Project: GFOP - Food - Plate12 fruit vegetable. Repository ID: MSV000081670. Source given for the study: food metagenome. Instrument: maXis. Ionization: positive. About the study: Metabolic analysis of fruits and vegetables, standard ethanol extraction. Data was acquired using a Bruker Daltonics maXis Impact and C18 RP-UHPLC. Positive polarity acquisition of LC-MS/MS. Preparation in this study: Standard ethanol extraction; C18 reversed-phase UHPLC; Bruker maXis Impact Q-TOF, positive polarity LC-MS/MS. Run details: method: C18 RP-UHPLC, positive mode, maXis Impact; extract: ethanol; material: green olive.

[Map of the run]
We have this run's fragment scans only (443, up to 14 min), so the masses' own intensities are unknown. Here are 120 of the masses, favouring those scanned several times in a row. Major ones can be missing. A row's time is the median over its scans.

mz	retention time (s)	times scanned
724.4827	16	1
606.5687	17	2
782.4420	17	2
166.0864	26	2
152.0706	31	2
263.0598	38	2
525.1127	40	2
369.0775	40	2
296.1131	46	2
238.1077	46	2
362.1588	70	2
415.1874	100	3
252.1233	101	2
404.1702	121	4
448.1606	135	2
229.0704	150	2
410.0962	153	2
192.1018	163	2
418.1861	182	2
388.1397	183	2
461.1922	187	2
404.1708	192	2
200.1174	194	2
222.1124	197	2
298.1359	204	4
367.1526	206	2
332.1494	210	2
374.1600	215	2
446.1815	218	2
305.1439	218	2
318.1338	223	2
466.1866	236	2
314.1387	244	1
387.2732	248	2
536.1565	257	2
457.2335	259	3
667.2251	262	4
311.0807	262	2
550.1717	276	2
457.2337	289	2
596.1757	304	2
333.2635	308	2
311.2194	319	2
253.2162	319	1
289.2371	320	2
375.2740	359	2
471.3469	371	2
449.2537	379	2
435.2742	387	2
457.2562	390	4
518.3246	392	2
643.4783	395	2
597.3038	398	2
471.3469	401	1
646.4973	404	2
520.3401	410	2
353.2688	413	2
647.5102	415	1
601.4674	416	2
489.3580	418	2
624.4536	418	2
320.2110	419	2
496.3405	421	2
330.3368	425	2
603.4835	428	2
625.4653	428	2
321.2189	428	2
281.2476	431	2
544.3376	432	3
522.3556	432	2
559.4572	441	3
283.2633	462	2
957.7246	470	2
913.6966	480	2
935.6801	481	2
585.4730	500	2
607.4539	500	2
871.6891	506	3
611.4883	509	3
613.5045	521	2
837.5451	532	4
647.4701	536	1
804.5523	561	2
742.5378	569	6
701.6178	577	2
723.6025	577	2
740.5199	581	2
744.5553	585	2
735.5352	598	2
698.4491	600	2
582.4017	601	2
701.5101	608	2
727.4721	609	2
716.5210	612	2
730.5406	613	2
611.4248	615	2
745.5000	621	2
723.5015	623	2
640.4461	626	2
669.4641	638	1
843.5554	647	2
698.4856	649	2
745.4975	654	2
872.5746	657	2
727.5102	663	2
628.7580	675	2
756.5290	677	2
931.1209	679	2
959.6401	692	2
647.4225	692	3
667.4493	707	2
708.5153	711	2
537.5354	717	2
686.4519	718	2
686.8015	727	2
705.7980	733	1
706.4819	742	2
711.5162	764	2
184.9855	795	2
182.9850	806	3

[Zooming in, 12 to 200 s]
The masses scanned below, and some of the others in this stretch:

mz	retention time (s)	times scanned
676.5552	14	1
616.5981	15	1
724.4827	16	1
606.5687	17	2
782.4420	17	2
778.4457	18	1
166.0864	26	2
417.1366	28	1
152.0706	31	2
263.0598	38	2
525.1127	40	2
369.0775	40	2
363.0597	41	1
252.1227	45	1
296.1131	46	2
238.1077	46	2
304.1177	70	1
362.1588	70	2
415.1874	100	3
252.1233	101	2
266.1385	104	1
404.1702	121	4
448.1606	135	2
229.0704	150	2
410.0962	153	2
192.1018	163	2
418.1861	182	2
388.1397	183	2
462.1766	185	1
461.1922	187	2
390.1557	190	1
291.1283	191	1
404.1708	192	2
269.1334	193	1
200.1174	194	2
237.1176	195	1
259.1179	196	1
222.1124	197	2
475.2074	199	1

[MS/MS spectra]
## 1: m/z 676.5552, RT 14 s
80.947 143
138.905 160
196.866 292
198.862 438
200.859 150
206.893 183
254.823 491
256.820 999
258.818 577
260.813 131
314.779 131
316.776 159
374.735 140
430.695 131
Reads as inorganic or metal-containing ion.

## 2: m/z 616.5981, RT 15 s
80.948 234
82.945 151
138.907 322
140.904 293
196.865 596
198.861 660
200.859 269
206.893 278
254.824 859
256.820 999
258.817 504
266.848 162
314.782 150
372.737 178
Reads as inorganic or metal-containing ion.

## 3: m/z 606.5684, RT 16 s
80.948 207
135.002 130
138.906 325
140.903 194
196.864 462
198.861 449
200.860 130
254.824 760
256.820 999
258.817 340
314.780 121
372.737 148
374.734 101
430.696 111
Reads as inorganic or metal-containing ion.

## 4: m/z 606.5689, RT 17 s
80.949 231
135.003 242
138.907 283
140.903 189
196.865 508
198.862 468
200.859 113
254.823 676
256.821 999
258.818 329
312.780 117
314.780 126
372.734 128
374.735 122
Reads as inorganic or metal-containing ion.

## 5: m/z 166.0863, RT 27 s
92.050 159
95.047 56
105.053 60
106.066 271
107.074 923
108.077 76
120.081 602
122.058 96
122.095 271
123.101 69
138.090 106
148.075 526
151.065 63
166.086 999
Composition C9H12NO2+; not identified further. Class: Carboxylic acids and derivatives. A better scan would help confirm this.
Peaks: 92.050 = C6H6N+; 120.081 = C8H10N+; 122.095 = C8H12N+; 148.075 = C9H10NO+; 166.086 = precursor

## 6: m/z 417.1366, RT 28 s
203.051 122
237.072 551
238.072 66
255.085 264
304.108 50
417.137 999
Likely formula C16H26O11 ([M+Na]+, ion C16H26NaO11+). Class: Prenol lipids.
Peaks: 237.072 = C10H14NaO5+; 417.137 = precursor

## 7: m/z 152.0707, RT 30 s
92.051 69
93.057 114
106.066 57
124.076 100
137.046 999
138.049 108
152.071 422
Ion formula probably C8H10NO2+. The call may need more than this one scan.

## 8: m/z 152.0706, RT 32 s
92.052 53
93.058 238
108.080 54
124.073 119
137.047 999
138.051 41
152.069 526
Ion formula probably C8H10NO2+. The call may need more than this one scan.
Structure candidates for C8H9NO2 [M+H]+, most likely first: 4-(Methylamino)benzoic acid, CNc1ccc(C(=O)O)cc1 (34%); 3-(methylamino)benzoic acid, CNc1cccc(C(=O)O)c1 (6%); 2-ethylisonicotinic acid, CCc1cc(C(=O)O)ccn1 (5%); something else (55%)
Peaks: 108.080 = C7H10N+; 137.047 = C7H7NO2+•; 152.069 = precursor

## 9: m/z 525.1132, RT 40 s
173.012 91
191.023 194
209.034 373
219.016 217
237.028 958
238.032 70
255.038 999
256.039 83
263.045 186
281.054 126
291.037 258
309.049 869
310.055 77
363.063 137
Ranked ion formulas (unconfirmed): C25H21N2O11+ 0.08. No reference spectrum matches.

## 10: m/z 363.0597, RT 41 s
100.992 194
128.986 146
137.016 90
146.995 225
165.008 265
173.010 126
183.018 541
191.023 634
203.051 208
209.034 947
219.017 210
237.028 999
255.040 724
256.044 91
Reads as metal adduct ion.

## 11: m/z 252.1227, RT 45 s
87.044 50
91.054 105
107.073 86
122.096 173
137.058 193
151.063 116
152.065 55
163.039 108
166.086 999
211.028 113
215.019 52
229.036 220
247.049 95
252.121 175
Ion formula probably C13H18NO4+.
Peaks: 87.044 = C4H7O2+; 91.054 = C7H7+; 122.096 = C8H12N+; 151.063 = C8H9NO2+•; 163.039 = C9H7O3+; 166.086 = C9H12NO2+; 252.121 = precursor

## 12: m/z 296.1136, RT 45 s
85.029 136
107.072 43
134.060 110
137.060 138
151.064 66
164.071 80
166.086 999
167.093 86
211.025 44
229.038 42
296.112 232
Ion formula probably C14H18NO6+.
Peaks: 85.029 = C4H5O2+; 134.060 = C8H8NO+; 137.060 = C8H9O2+; 164.071 = C9H10NO2+; 166.086 = C9H12NO2+; 296.112 = precursor

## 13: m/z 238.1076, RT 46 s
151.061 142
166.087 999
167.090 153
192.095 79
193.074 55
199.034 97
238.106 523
Ion formula probably C12H16NO4+. Another ion of the same compound would help confirm this.

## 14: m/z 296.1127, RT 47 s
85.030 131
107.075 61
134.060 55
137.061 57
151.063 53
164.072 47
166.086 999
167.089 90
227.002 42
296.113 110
Ion formula probably C14H18NO6+. Another ion of the same compound would help confirm this.
Peaks: 134.060 = C8H8NO+; 166.086 = C9H12NO2+; 296.113 = precursor

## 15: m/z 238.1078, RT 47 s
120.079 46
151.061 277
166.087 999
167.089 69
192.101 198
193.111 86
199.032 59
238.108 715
Ion formula probably C12H16NO4+. Another ion of the same compound would help confirm this.
Peaks: 166.087 = C9H12NO2+; 192.101 = C11H14NO2+; 238.108 = precursor

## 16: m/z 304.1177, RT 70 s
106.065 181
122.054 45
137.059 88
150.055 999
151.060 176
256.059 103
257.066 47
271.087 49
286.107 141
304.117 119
Ion formula probably C16H18NO5+.
Peaks: 106.065 = C7H8N+; 137.059 = C8H9O2+; 150.055 = C8H8NO2+; 256.059 = C14H10NO4+; 286.107 = C16H16NO4+; 304.117 = precursor

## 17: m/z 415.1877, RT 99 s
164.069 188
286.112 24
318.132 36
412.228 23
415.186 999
Composition C22H27N2O6+; not identified further. A better scan would help confirm this.

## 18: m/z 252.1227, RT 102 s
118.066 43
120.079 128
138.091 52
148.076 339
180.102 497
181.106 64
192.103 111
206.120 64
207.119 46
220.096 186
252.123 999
Composition C13H18NO4+; not identified further.
Peaks: 138.091 = C8H12NO+; 148.076 = C9H10NO+; 180.102 = C10H14NO2+; 220.096 = C12H14NO3+; 252.123 = precursor

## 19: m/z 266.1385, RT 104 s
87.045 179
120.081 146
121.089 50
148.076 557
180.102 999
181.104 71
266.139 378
Composition C14H20NO4+; not identified further.
Peaks: 120.081 = C8H10N+; 148.076 = C9H10NO+; 180.102 = C10H14NO2+; 266.139 = precursor

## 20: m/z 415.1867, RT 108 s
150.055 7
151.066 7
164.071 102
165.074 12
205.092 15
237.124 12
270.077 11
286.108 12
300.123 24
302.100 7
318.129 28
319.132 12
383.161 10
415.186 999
Composition C22H27N2O6+; not identified further.
Peaks: 150.055 = C8H8NO2+; 164.071 = C9H10NO2+; 237.124 = C12H17N2O3+; 270.077 = C15H12NO4+; 286.108 = C16H16NO4+; 300.123 = C17H18NO4+; 383.161 = C21H23N2O5+; 415.186 = precursor

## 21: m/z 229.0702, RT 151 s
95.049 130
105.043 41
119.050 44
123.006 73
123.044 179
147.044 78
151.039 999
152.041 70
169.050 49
Likely formula C10H12O6 ([M+H]+, ion C10H13O6+).
Peaks: 95.049 = C6H7O+; 119.050 = C8H7O+; 123.044 = C7H7O2+; 147.044 = C9H7O2+; 151.039 = C8H7O3+; 169.050 = C8H9O4+

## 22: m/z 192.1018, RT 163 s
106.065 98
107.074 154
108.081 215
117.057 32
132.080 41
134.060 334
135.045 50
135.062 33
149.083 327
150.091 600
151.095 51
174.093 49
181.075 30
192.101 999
Composition C11H14NO2+; not identified further. Class: Pyridines and derivatives.
Peaks: 106.065 = C7H8N+; 108.081 = C7H10N+; 132.080 = C9H10N+; 134.060 = C8H8NO+; 149.083 = C9H11NO+•; 150.091 = C9H12NO+; 192.101 = precursor

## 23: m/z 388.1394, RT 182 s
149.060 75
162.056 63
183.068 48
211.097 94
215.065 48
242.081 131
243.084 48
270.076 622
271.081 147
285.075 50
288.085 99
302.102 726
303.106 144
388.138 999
Ion formula probably C20H22NO7+.
Peaks: 149.060 = C9H9O2+; 162.056 = C9H8NO2+; 211.097 = C11H15O4+; 242.081 = C14H12NO3+; 270.076 = C15H12NO4+; 285.075 = C16H13O5+; 302.102 = C16H16NO5+; 388.138 = precursor

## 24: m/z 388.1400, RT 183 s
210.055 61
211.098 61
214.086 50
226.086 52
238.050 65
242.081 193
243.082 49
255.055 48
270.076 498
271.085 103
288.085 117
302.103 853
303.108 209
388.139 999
Ion formula probably C20H22NO7+.
Peaks: 210.055 = C13H8NO2+; 214.086 = C13H12NO2+; 226.086 = C14H12NO2+; 238.050 = C14H8NO3+; 242.081 = C14H12NO3+; 270.076 = C15H12NO4+; 271.085 = C15H13NO4+•; 288.085 = C15H14NO5+; 302.103 = C16H16NO5+; 388.139 = precursor

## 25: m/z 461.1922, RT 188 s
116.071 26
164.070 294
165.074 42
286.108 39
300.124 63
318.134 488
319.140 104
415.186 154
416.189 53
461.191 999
Mass differences fit CH2O2 to 415.186. Small ions: 116.071 C5H10NO2+. No formula scored well. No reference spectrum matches.

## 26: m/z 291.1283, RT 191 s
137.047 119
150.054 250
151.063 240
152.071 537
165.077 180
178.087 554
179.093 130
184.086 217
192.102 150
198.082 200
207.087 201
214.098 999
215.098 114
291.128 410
No formula scored well. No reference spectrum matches.

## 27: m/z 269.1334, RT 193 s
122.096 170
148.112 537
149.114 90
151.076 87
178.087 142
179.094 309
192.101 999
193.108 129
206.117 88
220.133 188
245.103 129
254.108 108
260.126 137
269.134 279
Small ions: 148.112 C10H14N+. No formula scored well. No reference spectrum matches.

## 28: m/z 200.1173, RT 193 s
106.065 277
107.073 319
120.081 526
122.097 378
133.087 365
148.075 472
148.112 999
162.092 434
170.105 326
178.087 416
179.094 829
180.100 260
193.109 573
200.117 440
Small ions: 148.112 C10H14N+, 120.081 C8H10N+, 106.065 C7H8N+. No formula scored well. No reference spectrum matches.

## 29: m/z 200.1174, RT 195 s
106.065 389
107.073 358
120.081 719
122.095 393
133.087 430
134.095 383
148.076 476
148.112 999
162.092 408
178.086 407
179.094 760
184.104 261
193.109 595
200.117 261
Small ions: 148.112 C10H14N+, 120.081 C8H10N+, 106.065 C7H8N+. No formula scored well. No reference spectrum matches.

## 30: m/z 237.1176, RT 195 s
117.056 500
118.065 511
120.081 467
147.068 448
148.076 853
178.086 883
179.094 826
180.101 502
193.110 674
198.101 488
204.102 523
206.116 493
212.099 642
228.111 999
Small ions: 120.081 C8H10N+, 118.065 C8H8N+. No formula scored well. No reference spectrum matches.

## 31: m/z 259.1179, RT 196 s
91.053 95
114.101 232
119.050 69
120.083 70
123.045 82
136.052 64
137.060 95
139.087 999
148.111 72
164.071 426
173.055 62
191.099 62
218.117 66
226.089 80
Small ions: 137.060 C8H9O2+. No formula scored well. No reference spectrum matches.

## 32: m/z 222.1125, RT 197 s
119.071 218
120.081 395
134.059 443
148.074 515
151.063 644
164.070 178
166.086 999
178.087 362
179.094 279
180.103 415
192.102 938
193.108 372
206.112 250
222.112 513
Ion formula probably C12H16NO3+. The call may need more than this one scan.
Structure candidates for C12H15NO3 [M+H]+, most likely first: 3-phenyl-2-(propanoylamino)propanoic acid, CCC(=O)NC(Cc1ccccc1)C(=O)O (53%); something else (47%)
Peaks: 120.081 = C8H10N+; 151.063 = C8H9NO2+•; 164.070 = C9H10NO2+; 166.086 = C9H12NO2+; 179.094 = C10H13NO2+•; 192.102 = C11H14NO2+; 222.112 = precursor

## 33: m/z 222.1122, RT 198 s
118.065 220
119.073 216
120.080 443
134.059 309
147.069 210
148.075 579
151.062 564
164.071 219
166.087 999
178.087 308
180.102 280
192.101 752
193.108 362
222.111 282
Likely formula C12H15NO3 ([M+H]+, ion C12H16NO3+).
Peaks: 118.065 = C8H8N+; 119.073 = C8H9N+•; 120.080 = C8H10N+; 147.069 = C9H9NO+•; 148.075 = C9H10NO+; 151.062 = C8H9NO2+•; 164.071 = C9H10NO2+; 166.087 = C9H12NO2+; 178.087 = C10H12NO2+; 180.102 = C10H14NO2+; 192.101 = C11H14NO2+; 222.111 = precursor

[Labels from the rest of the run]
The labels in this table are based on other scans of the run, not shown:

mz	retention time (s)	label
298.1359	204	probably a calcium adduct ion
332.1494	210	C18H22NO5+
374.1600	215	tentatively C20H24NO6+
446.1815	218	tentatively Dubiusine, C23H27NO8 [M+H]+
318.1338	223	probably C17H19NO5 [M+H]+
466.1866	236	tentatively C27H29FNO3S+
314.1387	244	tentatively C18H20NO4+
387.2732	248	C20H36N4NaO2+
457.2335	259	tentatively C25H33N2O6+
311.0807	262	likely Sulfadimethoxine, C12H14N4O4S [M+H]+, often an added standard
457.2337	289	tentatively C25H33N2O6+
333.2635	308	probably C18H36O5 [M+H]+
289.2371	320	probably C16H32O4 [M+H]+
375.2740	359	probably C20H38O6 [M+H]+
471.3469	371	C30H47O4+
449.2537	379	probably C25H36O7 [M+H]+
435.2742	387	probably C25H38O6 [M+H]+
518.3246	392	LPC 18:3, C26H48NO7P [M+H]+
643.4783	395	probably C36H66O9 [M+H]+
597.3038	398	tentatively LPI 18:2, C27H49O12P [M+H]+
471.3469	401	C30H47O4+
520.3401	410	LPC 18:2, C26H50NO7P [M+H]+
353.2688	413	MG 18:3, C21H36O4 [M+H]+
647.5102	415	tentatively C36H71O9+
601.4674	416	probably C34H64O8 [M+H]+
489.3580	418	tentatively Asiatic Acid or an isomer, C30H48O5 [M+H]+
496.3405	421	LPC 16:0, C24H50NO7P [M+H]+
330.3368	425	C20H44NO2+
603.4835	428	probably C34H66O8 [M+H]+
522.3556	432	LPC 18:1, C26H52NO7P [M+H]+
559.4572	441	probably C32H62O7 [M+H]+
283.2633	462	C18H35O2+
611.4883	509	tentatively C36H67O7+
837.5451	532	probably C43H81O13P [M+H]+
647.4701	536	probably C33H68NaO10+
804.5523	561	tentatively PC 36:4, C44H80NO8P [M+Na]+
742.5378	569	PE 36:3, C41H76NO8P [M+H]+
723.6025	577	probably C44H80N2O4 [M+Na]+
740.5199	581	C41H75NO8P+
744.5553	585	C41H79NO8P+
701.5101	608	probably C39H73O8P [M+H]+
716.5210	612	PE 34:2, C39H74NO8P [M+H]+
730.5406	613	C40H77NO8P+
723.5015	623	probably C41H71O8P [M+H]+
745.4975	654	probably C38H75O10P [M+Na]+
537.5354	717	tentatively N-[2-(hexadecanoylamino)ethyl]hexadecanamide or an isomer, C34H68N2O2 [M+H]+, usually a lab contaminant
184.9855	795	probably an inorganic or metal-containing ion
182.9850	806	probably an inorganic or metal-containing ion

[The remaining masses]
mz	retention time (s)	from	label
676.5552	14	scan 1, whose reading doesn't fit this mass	no label
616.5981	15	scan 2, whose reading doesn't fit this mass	no label
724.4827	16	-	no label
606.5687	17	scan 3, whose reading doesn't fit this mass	no label
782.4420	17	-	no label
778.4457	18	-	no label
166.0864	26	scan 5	probably C9H12NO2+
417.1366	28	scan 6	probably C16H26O11 [M+Na]+
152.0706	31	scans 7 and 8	tentatively C8H10NO2+
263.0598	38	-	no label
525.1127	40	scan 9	no label
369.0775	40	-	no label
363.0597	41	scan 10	probably a metal adduct ion
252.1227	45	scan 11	tentatively C13H18NO4+
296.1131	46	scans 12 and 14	tentatively C14H18NO6+
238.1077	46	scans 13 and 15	tentatively C12H16NO4+
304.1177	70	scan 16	tentatively C16H18NO5+
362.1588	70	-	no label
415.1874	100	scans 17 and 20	probably C22H27N2O6+
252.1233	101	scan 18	C13H18NO4+
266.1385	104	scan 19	C14H20NO4+
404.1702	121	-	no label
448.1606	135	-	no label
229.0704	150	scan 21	probably C10H12O6 [M+H]+
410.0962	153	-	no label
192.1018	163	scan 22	C11H14NO2+
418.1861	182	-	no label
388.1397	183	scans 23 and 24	tentatively C20H22NO7+
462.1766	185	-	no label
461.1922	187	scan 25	no label
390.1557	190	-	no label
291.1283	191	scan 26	no label
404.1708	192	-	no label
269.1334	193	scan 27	no label
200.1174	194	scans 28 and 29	no label
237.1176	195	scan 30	no label
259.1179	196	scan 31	no label
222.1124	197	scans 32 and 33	probably C12H15NO3 [M+H]+
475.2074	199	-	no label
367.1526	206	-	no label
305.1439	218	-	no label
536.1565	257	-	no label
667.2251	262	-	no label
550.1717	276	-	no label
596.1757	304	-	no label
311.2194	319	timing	probably [M+Na]+ of the molecule that gives 289.2371 (C16H32O4)
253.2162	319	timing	probably [M+H-2H2O]+ of the molecule that gives 289.2371 (C16H32O4)
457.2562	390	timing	probably [M+Na]+ of the molecule that gives 435.2742 (C25H38O6)
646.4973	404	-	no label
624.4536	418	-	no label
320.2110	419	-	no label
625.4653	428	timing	probably [M+Na]+ of the molecule that gives 603.4835 (C34H66O8)
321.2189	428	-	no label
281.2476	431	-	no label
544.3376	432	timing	probably [M+Na]+ of the molecule that gives 522.3556 (LPC 18:1)
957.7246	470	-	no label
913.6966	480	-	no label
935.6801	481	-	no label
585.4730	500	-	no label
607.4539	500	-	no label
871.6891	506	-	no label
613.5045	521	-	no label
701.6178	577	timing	probably [M+H]+ of the molecule that gives 723.6025 (C44H80N2O4)
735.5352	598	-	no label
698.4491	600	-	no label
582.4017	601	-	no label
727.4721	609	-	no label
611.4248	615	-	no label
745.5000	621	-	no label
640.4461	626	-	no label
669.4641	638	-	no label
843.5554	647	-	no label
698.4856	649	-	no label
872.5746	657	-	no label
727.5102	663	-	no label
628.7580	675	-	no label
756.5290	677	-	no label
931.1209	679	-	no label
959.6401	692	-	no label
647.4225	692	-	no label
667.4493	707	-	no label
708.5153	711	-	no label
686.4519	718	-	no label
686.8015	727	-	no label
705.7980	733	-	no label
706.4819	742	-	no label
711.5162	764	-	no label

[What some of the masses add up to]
- At 320 s, 3 masses probably come from one molecule, C16H32O4: 289.2371 [M+H]+, 311.2194 [M+Na]+ and 253.2162 [M+H-2H2O]+.
- At 387 s, 2 masses probably come from one molecule, C25H38O6: 435.2742 [M+H]+ and 457.2562 [M+Na]+.
- At 428 s, 2 masses probably come from one molecule, C34H66O8: 603.4835 [M+H]+ and 625.4653 [M+Na]+.
- At 432 s, 2 masses probably come from one molecule, LPC 18:1 (C26H52NO7P): 522.3556 [M+H]+ and 544.3376 [M+Na]+.
- At 577 s, 2 masses probably come from one molecule, C44H80N2O4: 723.6025 [M+Na]+ and 701.6178 [M+H]+.